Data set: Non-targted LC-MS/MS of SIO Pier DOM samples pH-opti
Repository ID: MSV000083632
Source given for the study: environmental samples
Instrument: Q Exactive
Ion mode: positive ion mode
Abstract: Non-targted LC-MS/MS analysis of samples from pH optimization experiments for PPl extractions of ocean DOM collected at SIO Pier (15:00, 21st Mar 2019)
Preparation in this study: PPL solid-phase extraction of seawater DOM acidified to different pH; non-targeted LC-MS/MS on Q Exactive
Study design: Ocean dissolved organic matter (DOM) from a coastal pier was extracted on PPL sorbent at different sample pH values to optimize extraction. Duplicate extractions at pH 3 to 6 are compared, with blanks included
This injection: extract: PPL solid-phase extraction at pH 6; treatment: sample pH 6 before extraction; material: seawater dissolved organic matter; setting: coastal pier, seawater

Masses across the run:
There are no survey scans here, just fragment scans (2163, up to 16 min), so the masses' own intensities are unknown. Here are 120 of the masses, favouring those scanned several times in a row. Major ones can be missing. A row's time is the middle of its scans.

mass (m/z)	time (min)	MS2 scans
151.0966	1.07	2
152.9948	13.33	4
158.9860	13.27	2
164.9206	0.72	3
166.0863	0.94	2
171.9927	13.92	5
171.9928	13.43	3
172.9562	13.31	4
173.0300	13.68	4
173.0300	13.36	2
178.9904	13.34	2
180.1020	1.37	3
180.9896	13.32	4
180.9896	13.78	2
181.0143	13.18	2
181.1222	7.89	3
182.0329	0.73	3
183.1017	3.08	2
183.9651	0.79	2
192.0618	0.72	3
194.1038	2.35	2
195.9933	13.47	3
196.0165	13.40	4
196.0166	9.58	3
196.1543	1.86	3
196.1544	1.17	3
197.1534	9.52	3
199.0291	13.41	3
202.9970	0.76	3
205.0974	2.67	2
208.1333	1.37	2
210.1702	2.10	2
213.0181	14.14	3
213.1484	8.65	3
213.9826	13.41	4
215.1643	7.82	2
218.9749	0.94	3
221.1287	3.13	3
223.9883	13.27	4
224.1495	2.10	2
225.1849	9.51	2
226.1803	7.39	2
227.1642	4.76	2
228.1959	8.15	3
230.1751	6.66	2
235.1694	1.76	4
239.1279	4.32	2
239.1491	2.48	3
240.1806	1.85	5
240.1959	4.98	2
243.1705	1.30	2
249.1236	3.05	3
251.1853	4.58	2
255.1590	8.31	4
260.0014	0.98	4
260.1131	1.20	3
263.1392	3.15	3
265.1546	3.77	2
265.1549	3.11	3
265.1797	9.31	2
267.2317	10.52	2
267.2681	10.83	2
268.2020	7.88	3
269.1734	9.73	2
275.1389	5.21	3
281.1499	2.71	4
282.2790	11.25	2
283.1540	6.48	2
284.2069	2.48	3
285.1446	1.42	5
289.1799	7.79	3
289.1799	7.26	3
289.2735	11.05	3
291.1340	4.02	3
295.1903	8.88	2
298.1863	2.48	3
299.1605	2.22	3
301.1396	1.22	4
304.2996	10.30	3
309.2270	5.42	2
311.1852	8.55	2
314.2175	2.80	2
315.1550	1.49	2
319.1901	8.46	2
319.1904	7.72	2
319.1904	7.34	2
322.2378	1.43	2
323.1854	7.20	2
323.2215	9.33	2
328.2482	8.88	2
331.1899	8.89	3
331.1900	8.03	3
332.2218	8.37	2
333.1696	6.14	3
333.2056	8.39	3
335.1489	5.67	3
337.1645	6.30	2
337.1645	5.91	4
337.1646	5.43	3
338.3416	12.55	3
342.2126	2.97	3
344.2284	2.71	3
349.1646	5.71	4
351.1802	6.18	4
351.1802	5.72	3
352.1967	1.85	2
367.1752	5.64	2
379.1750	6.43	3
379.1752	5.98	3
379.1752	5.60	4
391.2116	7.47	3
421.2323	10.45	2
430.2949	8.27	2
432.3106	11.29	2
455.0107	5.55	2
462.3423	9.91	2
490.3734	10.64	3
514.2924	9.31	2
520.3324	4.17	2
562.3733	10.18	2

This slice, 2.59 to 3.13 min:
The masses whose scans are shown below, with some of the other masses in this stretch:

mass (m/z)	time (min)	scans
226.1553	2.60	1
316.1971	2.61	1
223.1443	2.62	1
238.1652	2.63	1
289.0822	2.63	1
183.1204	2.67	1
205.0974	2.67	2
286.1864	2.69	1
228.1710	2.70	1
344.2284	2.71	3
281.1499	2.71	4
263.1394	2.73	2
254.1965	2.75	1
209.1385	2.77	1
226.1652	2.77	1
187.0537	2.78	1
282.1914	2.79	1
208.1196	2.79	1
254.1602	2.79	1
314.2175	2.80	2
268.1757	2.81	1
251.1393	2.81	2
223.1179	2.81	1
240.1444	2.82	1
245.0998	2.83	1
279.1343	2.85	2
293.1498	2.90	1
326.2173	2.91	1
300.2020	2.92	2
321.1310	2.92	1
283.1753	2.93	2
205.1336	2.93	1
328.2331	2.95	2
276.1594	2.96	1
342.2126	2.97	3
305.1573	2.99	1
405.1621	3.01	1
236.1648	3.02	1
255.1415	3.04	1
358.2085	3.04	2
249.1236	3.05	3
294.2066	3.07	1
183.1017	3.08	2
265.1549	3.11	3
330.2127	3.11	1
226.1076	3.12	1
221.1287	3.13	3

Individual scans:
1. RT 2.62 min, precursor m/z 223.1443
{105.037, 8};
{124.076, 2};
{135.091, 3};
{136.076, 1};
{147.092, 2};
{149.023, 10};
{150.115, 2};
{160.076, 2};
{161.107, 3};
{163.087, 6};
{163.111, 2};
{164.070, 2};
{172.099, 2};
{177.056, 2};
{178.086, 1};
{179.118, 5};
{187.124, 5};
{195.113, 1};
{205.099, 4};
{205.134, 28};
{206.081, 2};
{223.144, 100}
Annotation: Composition C12H19N2O2+; not identified further.
Peak formulas, by exact mass:
  124.076 C7H10NO+ (loss of C5H9NO)
  135.091 C8H11N2+ (loss of C4H8O2)
  136.076 C8H10NO+ (loss of C4H9NO)
  147.092 C9H11N2+ (loss of C3H8O2)
  160.076 C10H10NO+
  161.107 C10H13N2+ (loss of C2H6O2)
  163.087 C9H11N2O+ (loss of C3H8O)
  163.111 C11H15O+ (loss of CH4N2O)
  164.070 C9H10NO2+ (loss of C3H9N)
  178.086 C10H12NO2+ (loss of C2H7N)
  179.118 C10H15N2O+ (loss of C2H4O)
  187.124 C12H15N2+ (loss of 2 H2O)
  195.113 C10H15N2O2+ (loss of C2H4)
  205.134 C12H17N2O+ (loss of H2O)
  223.144 C12H19N2O2+ precursor

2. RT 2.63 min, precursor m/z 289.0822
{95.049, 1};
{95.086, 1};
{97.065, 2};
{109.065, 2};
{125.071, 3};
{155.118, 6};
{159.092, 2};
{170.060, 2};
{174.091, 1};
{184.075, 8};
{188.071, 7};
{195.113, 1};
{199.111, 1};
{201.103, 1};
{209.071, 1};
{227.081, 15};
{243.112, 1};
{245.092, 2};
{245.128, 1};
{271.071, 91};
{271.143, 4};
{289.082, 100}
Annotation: C14H13N2O5+ fits the precursor's mass; [M+H]+ of C14H12N2O5. Structure not assigned.
Peak formulas, by exact mass:
  184.075 C12H10NO+
  188.071 C11H10NO2+
  227.081 C13H11N2O2+ (loss of CH2O3)
  271.071 C14H11N2O4+ (loss of H2O)
  289.082 C14H13N2O5+ precursor

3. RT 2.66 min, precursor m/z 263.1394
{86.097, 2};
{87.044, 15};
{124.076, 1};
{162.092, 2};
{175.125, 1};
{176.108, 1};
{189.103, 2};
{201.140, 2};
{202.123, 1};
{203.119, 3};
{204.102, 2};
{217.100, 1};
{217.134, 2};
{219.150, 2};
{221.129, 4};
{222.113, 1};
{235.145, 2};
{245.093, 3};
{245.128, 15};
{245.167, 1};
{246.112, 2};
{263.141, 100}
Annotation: Precursor loses H2O to 245.128, C2H2O to 221.129, CH2O2 to 217.134, C2H4O2 to 203.119. Candidate ion formulas, none certain: C14H19N2O3+ 0.94. Top candidate: [M+H]+ of C14H18N2O3. Under C14H19N2O3+: assigned product ions: 246.112 C14H16NO3+, 245.128 C14H17N2O2+, 235.145 C13H19N2O2+, 222.113 C12H16NO3+, 221.129 C12H17N2O2+, 204.102 C12H14NO2+, 202.123 C13H16NO+, 176.108 C11H14NO+, 162.092 C10H12NO+, 124.076 C7H10NO+, 87.044 C4H7O2+, 86.097 C5H12N+.

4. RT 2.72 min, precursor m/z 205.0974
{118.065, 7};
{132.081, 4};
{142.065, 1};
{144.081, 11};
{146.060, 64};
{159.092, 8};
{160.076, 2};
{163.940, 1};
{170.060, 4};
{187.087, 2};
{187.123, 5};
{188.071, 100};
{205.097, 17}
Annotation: [M+H]+, C11H12N2O2, c1cccc2[nH]cc(CC(N)C(=O)O)c12, Tryptophan [level 2] The isomer O=C(O)CNCc1c[nH]c2ccccc12 fits about as well.
Peak formulas, by exact mass:
  118.065 C8H8N+ (loss of C3H5NO2)
  132.081 C9H10N+ (loss of C2H3NO2)
  142.065 C10H8N+ (loss of CH5NO2)
  144.081 C10H10N+ (loss of CH3NO2)
  146.060 C9H8NO+ (loss of C2H5NO)
  159.092 C10H11N2+ (loss of CH2O2)
  160.076 C10H10NO+ (loss of CH3NO)
  170.060 C11H8NO+ (loss of H2O + NH3)
  188.071 C11H10NO2+ (loss of NH3)
  205.097 C11H13N2O2+ precursor

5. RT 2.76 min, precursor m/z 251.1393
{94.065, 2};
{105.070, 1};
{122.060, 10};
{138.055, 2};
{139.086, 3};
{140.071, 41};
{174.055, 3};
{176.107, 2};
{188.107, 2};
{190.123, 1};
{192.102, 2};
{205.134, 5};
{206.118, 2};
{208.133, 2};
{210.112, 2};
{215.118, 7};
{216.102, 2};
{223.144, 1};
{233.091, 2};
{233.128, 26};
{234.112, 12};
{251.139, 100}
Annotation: Composition C13H19N2O3+; not identified further.
Peak formulas, by exact mass:
  94.065 C6H8N+
  122.060 C7H8NO+
  138.055 C7H8NO2+
  139.086 C7H11N2O+
  140.071 C7H10NO2+
  174.055 C10H8NO2+
  176.107 C11H14NO+ (loss of C2H5NO2)
  188.107 C12H14NO+ (loss of CH5NO2)
  192.102 C11H14NO2+ (loss of C2H5NO)
  206.118 C12H16NO2+ (loss of CH3NO)
  210.112 C11H16NO3+ (loss of C2H3N)
  215.118 C13H15N2O+ (loss of 2 H2O)
  216.102 C13H14NO2+ (loss of H2O + NH3)
  233.128 C13H17N2O2+ (loss of H2O)
  234.112 C13H16NO3+ (loss of NH3)
  251.139 C13H19N2O3+ precursor

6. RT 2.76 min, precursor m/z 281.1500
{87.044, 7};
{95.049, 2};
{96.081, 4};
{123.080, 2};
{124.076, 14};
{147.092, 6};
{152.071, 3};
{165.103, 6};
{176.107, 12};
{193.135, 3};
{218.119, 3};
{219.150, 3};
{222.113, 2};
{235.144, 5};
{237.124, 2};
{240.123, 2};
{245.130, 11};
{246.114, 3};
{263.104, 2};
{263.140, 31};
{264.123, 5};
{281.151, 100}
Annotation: Composition C14H21N2O4+; not identified further.
Peak formulas, by exact mass:
  87.044 C4H7O2+
  95.049 C6H7O+
  96.081 C6H10N+
  123.080 C8H11O+
  124.076 C7H10NO+
  147.092 C9H11N2+
  152.071 C8H10NO2+
  165.103 C9H13N2O+
  176.107 C11H14NO+
  222.113 C12H16NO3+ (loss of C2H5NO)
  235.144 C13H19N2O2+ (loss of CH2O2)
  237.124 C12H17N2O3+ (loss of C2H4O)
  240.123 C12H18NO4+ (loss of C2H3N)
  263.140 C14H19N2O3+ (loss of H2O)
  264.123 C14H18NO4+ (loss of NH3)
  281.151 C14H21N2O4+ precursor

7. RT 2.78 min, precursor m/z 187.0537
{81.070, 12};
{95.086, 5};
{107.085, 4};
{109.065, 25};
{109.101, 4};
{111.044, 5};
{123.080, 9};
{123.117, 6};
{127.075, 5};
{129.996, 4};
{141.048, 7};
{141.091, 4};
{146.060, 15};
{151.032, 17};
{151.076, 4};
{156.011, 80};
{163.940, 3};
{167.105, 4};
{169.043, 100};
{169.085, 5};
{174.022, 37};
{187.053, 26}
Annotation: Likely formula C7H10N2O2S ([M+H]+, ion C7H11N2O2S+).
Peak formulas, by exact mass:
  81.070 C6H9+
  95.086 C7H11+ (loss of N2O2S)
  109.065 C7H9O+ (loss of H2N2OS)
  111.044 C6H7O2+ (loss of CH4N2S)
  127.075 C7H11O2+ (loss of N2S)
  141.048 C6H9N2S+ (loss of CH2O2)
  151.032 C7H7N2S+ (loss of 2 H2O)
  156.011 C6H6NO2S+ (loss of CH5N)
  169.043 C7H9N2OS+ (loss of H2O)
  187.053 C7H11N2O2S+ precursor

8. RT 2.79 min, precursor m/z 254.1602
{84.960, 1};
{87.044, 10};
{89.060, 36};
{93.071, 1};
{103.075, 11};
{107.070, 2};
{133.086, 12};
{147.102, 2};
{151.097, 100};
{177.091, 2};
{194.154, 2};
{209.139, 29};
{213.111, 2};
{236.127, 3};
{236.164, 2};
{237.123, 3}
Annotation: Likely formula C10H20O6 ([M+NH4]+, ion C10H24NO6+).
Peak formulas, by exact mass:
  87.044 C4H7O2+
  89.060 C4H9O2+
  103.075 C5H11O2+
  133.086 C6H13O3+
  151.097 C6H15O4+
  209.139 C9H21O5+ (loss of CH3NO)

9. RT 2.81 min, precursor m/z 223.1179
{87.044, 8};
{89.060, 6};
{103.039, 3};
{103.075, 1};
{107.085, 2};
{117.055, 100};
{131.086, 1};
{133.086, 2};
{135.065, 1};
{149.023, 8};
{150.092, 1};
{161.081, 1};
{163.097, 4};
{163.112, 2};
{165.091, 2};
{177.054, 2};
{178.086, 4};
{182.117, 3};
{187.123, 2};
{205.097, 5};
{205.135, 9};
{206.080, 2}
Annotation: Likely formula C9H18O6 ([M+H]+, ion C9H19O6+).
Peak formulas, by exact mass:
  87.044 C4H7O2+
  89.060 C4H9O2+
  117.055 C5H9O3+
  163.097 C7H15O4+ (loss of C2H4O2)

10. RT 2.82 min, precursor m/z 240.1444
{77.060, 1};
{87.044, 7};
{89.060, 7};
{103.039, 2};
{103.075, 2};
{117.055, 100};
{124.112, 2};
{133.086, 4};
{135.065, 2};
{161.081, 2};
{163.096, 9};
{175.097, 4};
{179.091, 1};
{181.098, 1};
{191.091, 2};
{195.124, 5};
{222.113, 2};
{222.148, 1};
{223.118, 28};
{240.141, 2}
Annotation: Appears at about the same time as scan 9, and the two masses fit one molecule, C9H18O6, as [M+H]+ there and [M+NH4]+ here. That would make the ion C9H22NO6+.
Ranked candidates for C9H18O6 [M+NH4]+:
  methyl 2-[2-[2-(2-hydroxyethoxy)ethoxy]ethoxy]acetate, COC(=O)COCCOCCOCCO (44%)
  2-[2-(2-hydroxyethoxy)ethoxy]ethyl 2-methoxyacetate, COCC(=O)OCCOCCOCCO (4%)
  not listed (52%)
Peak formulas, by exact mass:
  87.044 C4H7O2+
  89.060 C4H9O2+
  117.055 C5H9O3+
  163.096 C7H15O4+ (loss of C2H7NO2)
  223.118 C9H19O6+ (loss of NH3)
  240.141 C9H22NO6+ precursor

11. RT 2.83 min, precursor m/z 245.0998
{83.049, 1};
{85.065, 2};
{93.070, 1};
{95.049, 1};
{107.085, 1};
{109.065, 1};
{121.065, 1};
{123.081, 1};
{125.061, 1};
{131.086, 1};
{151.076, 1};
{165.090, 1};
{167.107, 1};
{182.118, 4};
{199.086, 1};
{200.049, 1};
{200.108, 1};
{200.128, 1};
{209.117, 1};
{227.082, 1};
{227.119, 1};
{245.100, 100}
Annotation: Comes out with scan 9, and together they fit one molecule, C9H18O6, as [M+H]+ there and [M+Na]+ here. The ion is then C9H18NaO6+.

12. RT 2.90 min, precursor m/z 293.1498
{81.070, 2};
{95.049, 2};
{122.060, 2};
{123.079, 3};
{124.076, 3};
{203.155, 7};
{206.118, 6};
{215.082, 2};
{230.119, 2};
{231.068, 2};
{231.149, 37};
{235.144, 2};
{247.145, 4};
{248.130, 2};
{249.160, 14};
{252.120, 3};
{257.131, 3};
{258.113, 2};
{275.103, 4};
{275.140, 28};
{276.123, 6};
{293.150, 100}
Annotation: Composition C15H21N2O4+; not identified further.
Ranked candidates for C15H20N2O4 [M+H]+:
  Epiderstatin, CC1CC(C)C(O)=NC1=CC(=O)CC1CC(=O)N=C(O)C1 (6%)
  Bripiodionen, CC(C)C1OC(=C2C(=O)C(CC(N)=O)N=C2O)C=CC1C (5%)
  not listed (89%)
Peak formulas, by exact mass:
  81.070 C6H9+
  95.049 C6H7O+
  122.060 C7H8NO+
  124.076 C7H10NO+
  203.155 C13H19N2+ (loss of C2H2O4)
  206.118 C12H16NO2+ (loss of C3H5NO2)
  215.082 C12H11N2O2+
  231.149 C14H19N2O+ (loss of CH2O3)
  235.144 C13H19N2O2+ (loss of C2H2O2)
  249.160 C14H21N2O2+ (loss of CO2)
  276.123 C15H18NO4+ (loss of NH3)
  293.150 C15H21N2O4+ precursor

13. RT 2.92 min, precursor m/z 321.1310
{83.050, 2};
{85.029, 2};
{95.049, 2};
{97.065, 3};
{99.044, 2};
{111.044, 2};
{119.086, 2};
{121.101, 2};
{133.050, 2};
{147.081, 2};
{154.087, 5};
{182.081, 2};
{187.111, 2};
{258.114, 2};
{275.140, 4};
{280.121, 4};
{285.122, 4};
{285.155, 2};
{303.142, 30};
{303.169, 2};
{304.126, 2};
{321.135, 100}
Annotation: Low-mass fragments fit 133.050 C5H9O4+, 121.101 C9H13+, 119.086 C9H11+, 111.044 C6H7O2+, 99.044 C5H7O2+, 97.065 C6H9O+, 95.049 C6H7O+, 85.029 C4H5O2+.

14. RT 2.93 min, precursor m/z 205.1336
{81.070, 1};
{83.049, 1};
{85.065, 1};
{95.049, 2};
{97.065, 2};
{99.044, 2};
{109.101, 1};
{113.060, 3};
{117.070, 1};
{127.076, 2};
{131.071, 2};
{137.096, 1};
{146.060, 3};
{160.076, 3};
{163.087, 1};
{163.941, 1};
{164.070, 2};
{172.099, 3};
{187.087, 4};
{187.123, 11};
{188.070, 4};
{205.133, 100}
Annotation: Composition C12H17N2O+; not identified further.
Peak formulas, by exact mass:
  81.070 C6H9+
  83.049 C5H7O+
  85.065 C5H9O+
  95.049 C6H7O+
  97.065 C6H9O+
  109.101 C8H13+ (loss of C4H4N2O)
  117.070 C9H9+ (loss of C3H8N2O)
  137.096 C9H13O+ (loss of C3H4N2)
  146.060 C9H8NO+ (loss of C3H9N)
  160.076 C10H10NO+ (loss of C2H7N)
  163.087 C9H11N2O+ (loss of C3H6)
  172.099 C11H12N2+•
  187.123 C12H15N2+ (loss of H2O)
  205.133 C12H17N2O+ precursor

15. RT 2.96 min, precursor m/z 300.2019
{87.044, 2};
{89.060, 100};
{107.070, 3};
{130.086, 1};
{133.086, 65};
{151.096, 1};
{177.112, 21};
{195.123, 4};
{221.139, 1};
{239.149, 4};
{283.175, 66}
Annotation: [M+NH4]+ of C12H26O7: Hexaethylene glycol, OCCOCCOCCOCCOCCOCCO. Likely class: Organooxygen compounds.
Ranked candidates for C12H26O7 [M+NH4]+:
  Hexaethylene glycol, OCCOCCOCCOCCOCCOCCO (95%)
  not listed (5%)
Peak formulas, by exact mass:
  89.060 C4H9O2+
  133.086 C6H13O3+
  195.123 C8H19O5+
  283.175 C12H27O7+ (loss of NH3)

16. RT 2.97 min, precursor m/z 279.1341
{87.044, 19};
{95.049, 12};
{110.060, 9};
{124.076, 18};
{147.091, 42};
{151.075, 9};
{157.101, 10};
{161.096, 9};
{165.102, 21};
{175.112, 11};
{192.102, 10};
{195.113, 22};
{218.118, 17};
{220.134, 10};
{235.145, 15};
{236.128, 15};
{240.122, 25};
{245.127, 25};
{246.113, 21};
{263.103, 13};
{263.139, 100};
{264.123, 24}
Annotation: Composition C14H19N2O4+; not identified further. This scan alone may not settle the call.
Peak formulas, by exact mass:
  87.044 C4H7O2+
  95.049 C6H7O+
  110.060 C6H8NO+
  124.076 C7H10NO+
  147.091 C9H11N2+
  151.075 C9H11O2+
  157.101 C12H13+
  161.096 C11H13O+
  165.102 C9H13N2O+
  175.112 C12H15O+
  192.102 C11H14NO2+ (loss of C3H5NO2)
  195.113 C10H15N2O2+ (loss of C4H4O2)
  218.118 C13H16NO2+ (loss of CH3NO2)
  220.134 C13H18NO2+ (loss of CHNO2)
  235.145 C13H19N2O2+ (loss of CO2)
  236.128 C13H18NO3+ (loss of HNCO)
  240.122 C12H18NO4+ (loss of C2HN)
  263.103 C13H15N2O4+ (loss of CH4)

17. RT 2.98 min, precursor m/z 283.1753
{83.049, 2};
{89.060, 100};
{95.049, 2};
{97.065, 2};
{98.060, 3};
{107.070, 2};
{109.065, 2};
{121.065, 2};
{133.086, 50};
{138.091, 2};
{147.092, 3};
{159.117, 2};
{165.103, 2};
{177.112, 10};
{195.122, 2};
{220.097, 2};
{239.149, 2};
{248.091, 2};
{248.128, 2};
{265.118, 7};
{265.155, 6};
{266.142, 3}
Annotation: Elutes with scan 15, and together they fit one molecule, C12H26O7, as [M+NH4]+ there and [M+H]+ here. Formula C12H26O7, ion [M+H]+. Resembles Hexaethylene glycol (OCCOCCOCCOCCOCCOCCO) but not peak for peak; possibly an isomer.
Peak formulas, by exact mass:
  89.060 C4H9O2+
  133.086 C6H13O3+
  177.112 C8H17O4+
  195.122 C8H19O5+ (loss of C4H8O2)
  239.149 C10H23O6+ (loss of C2H4O)

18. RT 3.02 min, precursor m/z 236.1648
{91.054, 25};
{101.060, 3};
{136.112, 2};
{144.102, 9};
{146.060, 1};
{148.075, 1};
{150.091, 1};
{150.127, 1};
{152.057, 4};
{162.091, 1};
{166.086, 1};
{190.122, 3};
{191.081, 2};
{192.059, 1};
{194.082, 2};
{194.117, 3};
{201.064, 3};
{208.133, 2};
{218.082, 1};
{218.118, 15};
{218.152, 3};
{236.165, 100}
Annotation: Composition C14H22NO2+; not identified further.
Ranked candidates for C14H21NO2 [M+H]+:
  5-(1-phenylpropan-2-ylamino)pentanoic acid, CC(Cc1ccccc1)NCCCCC(=O)O (18%)
  3-methyl-2-(1-phenylpropan-2-ylamino)butanoic acid, CC(Cc1ccccc1)NC(C(=O)O)C(C)C (4%)
  not listed (78%)
Peak formulas, by exact mass:
  91.054 C7H7+
  101.060 C5H9O2+
  136.112 C9H14N+
  144.102 C7H14NO2+ (loss of C7H8)
  148.075 C9H10NO+ (loss of C5H12O)
  150.091 C9H12NO+ (loss of C5H10O)
  150.127 C10H16N+ (loss of C4H6O2)
  162.091 C10H12NO+ (loss of C4H10O)
  190.122 C12H16NO+ (loss of C2H6O)
  194.117 C11H16NO2+ (loss of C3H6)
  208.133 C12H18NO2+ (loss of C2H4)
  236.165 C14H22NO2+ precursor

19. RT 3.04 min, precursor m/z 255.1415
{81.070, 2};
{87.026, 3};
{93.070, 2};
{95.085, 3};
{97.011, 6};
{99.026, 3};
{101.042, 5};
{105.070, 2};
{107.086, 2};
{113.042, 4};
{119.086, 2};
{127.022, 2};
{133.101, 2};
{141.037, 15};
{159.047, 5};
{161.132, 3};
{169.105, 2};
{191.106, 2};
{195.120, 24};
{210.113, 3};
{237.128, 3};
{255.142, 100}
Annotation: Composition C14H23O2S+; not identified further.
Peak formulas, by exact mass:
  81.070 C6H9+
  87.026 C4H7S+
  93.070 C7H9+
  95.085 C7H11+
  97.011 C5H5S+
  99.026 C5H7S+
  101.042 C5H9S+
  105.070 C8H9+
  107.086 C8H11+
  113.042 C6H9S+
  119.086 C9H11+
  127.022 C6H7OS+
  133.101 C10H13+
  141.037 C7H9OS+
  159.047 C7H11O2S+ (loss of C7H12)
  161.132 C12H17+ (loss of C2H6O2S)
  169.105 C10H17S+ (loss of C4H6O2)
  191.106 C12H15O2+
  195.120 C12H19S+ (loss of C2H4O2)
  255.142 C14H23O2S+ precursor

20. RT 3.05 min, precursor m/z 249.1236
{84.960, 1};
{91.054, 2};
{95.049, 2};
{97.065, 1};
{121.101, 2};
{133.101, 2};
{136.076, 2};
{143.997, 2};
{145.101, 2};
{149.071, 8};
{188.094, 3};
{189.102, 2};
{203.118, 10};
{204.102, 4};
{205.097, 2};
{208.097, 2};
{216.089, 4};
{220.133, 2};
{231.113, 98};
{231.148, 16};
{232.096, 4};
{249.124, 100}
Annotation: Likely formula C13H16N2O3 ([M+H]+, ion C13H17N2O3+).
Ranked candidates for C13H16N2O3 [M+H]+:
  CC1=C(N2CC2)C(=O)C(CCO)=C(N2CC2)C1=O (7%)
  Cc1c(CO)c2c(n1C)C(=O)C=C(N(C)C)C2=O (7%)
  not listed (86%)
Peak formulas, by exact mass:
  149.071 C8H9N2O+
  203.118 C12H15N2O+ (loss of CH2O2)
  231.113 C13H15N2O2+ (loss of H2O)
  249.124 C13H17N2O3+ precursor

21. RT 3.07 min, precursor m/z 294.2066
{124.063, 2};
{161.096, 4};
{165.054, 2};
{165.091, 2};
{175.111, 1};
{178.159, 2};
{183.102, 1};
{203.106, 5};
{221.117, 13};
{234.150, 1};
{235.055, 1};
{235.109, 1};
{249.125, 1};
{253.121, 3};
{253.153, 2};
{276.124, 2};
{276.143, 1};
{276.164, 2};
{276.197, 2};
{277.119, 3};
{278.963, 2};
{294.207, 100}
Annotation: Likely formula C17H27NO3 ([M+H]+, ion C17H28NO3+).

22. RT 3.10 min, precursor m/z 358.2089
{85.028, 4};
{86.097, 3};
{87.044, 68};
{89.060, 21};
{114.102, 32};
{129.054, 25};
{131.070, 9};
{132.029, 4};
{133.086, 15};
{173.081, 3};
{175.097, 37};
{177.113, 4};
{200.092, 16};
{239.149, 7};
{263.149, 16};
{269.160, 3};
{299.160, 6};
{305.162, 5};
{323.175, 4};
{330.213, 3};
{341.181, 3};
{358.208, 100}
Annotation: Candidate ion formulas, none certain: C15H28N5O5+ 0.69. Top candidate: [M+H]+ of C15H27N5O5. Under C15H28N5O5+: assigned ions: 341.181 C15H25N4O5+, 330.213 C14H28N5O4+, 299.160 C14H23N2O5+, 269.160 C12H21N4O3+, 263.149 C13H19N4O2+, 200.092 C9H14NO4+, 175.097 C8H15O4+, 173.081 C8H13O4+, 133.086 C6H13O3+, 132.029 C4H6NO4+, 131.070 C6H11O3+, 129.054 C6H9O3+, 114.102 C5H12N3+, 89.060 C4H9O2+, 87.044 C4H7O2+, 86.097 C5H12N+, 85.028 C4H5O2+.

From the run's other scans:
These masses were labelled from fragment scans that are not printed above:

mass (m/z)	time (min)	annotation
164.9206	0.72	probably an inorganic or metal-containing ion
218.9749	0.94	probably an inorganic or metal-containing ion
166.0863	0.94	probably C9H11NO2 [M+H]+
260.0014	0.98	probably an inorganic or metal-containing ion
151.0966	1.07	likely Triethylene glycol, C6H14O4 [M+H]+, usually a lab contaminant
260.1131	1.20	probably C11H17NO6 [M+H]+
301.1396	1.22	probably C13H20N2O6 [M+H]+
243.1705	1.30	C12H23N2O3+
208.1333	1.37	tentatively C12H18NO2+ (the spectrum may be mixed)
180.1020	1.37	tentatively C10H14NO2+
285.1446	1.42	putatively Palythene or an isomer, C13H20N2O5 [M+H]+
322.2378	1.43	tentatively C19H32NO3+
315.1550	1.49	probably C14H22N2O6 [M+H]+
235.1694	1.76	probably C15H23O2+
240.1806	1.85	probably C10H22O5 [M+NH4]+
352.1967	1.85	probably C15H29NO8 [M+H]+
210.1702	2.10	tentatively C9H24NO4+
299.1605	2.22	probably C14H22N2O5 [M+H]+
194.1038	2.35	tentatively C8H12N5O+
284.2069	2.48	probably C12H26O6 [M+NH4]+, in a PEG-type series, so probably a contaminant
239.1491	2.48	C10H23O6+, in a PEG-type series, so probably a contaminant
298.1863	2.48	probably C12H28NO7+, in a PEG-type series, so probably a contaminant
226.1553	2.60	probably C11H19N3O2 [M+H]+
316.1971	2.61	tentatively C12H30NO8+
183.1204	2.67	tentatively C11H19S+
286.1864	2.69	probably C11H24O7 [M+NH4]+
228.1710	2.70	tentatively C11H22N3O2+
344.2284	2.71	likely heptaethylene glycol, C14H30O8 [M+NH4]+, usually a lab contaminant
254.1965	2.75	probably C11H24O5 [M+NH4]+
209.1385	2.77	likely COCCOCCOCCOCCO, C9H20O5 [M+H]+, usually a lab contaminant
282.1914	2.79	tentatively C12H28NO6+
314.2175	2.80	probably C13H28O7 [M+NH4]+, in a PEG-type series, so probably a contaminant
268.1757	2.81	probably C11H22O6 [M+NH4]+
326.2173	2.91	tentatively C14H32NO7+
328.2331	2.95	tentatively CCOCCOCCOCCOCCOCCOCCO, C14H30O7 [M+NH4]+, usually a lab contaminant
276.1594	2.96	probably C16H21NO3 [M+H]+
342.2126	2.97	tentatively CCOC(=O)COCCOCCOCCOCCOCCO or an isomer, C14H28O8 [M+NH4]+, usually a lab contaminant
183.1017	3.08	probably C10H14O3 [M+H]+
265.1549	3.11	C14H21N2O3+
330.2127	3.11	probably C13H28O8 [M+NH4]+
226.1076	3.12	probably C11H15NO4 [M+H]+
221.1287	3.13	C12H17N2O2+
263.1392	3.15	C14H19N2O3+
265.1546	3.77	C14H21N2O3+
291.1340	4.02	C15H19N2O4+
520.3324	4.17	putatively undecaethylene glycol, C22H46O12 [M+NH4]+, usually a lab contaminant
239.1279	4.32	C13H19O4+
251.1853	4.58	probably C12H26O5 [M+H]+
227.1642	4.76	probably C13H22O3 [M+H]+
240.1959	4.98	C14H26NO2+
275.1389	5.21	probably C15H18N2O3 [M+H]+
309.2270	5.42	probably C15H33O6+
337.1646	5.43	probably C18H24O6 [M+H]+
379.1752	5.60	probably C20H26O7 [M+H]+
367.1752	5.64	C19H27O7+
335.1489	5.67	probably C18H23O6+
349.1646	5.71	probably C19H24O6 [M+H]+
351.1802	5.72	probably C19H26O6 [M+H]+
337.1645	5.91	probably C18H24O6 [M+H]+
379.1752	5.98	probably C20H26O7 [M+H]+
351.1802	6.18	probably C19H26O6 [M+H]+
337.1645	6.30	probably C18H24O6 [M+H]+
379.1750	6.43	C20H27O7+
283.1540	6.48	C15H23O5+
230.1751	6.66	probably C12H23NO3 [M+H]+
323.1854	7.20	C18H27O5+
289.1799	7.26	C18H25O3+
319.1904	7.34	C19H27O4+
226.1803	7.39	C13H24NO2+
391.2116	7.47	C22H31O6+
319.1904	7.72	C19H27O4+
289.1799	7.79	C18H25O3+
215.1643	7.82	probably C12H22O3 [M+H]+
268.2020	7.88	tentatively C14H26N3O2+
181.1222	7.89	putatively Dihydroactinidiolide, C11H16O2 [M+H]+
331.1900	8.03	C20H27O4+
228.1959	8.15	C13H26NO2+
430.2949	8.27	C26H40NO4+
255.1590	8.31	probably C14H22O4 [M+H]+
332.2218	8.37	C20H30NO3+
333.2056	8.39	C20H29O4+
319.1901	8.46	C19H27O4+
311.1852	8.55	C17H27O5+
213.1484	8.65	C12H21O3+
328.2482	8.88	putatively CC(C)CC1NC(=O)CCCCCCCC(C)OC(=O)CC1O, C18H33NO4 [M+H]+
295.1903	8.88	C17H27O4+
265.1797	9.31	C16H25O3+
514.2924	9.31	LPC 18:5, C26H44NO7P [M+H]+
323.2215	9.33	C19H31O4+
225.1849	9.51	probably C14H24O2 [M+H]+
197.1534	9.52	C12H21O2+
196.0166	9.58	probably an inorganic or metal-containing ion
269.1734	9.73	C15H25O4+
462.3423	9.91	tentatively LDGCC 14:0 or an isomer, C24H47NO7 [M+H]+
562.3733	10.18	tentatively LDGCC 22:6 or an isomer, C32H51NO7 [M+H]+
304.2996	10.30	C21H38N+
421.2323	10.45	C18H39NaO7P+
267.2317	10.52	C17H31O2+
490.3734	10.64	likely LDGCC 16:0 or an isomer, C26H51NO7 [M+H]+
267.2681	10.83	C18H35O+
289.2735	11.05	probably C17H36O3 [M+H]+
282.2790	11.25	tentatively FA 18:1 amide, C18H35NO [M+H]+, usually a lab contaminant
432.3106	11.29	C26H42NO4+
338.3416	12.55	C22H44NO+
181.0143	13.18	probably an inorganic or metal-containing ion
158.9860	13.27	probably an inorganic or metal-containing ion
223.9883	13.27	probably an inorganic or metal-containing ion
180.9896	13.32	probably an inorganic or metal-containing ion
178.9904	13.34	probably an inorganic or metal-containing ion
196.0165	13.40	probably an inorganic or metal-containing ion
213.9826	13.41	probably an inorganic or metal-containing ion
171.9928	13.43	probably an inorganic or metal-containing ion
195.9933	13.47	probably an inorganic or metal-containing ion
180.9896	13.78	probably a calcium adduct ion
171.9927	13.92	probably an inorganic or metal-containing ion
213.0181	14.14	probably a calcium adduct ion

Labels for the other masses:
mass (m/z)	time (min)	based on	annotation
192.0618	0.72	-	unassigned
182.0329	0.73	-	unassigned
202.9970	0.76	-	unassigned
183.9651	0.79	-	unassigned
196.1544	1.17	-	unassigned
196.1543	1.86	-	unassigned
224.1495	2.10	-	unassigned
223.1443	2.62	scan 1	C12H19N2O2+
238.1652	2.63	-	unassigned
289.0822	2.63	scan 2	probably C14H12N2O5 [M+H]+
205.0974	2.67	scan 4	putatively Tryptophan or an isomer, C11H12N2O2 [M+H]+
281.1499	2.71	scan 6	C14H21N2O4+
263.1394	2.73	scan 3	unassigned
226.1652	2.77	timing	probably [M+NH4]+ of the molecule that gives 209.1385 (likely COCCOCCOCCOCCO), usually a lab contaminant
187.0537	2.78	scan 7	probably C7H10N2O2S [M+H]+
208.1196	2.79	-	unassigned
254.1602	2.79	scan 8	probably C10H20O6 [M+NH4]+, in a PEG-type series, so probably a contaminant
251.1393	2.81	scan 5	C13H19N2O3+
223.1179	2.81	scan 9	probably C9H18O6 [M+H]+
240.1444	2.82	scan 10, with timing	probably [M+NH4]+ of the molecule that gives 223.1179 (C9H18O6)
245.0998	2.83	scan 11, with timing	probably [M+Na]+ of the molecule that gives 223.1179 (C9H18O6)
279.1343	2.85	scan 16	probably C14H19N2O4+
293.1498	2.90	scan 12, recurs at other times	C15H21N2O4+ (perhaps background, or a peak's tail)
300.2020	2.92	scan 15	Hexaethylene glycol, C12H26O7 [M+NH4]+, usually a lab contaminant
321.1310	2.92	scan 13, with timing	probably [M+K]+ of the molecule that gives 300.2020 (Hexaethylene glycol), usually a lab contaminant
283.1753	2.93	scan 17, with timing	probably [M+H]+ of the molecule that gives 300.2020 (Hexaethylene glycol), usually a lab contaminant
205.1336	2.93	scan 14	C12H17N2O+
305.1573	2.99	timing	probably [M+Na]+ of the molecule that gives 300.2020 (Hexaethylene glycol), usually a lab contaminant
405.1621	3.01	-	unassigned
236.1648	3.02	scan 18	C14H22NO2+
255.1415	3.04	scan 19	C14H23O2S+
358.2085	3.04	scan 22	unassigned
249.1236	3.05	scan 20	probably C13H16N2O3 [M+H]+
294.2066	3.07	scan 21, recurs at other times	probably C17H27NO3 [M+H]+ (perhaps background, or a peak's tail)
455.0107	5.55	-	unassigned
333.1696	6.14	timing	probably [M+H-H2O]+ of the molecule that gives 351.1802 (C19H26O6)
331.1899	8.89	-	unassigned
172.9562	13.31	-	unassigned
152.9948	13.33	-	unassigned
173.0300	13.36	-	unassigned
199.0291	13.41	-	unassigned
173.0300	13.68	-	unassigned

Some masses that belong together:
- At 2.77 min, 2 masses probably come from one molecule, likely COCCOCCOCCOCCO (C9H20O5), usually a lab contaminant: 209.1385 [M+H]+ and 226.1652 [M+NH4]+.
- At 2.81 min, 3 masses probably come from one molecule, C9H18O6: 223.1179 [M+H]+, 245.0998 [M+Na]+ and 240.1444 [M+NH4]+.
- At 2.92 min, 4 masses probably come from one molecule, Hexaethylene glycol (C12H26O7), usually a lab contaminant: 300.2020 [M+NH4]+, 283.1753 [M+H]+, 305.1573 [M+Na]+ and 321.1310 [M+K]+.
- At 6.18 min, 2 masses probably come from one molecule, C19H26O6: 351.1802 [M+H]+ and 333.1696 [M+H-H2O]+.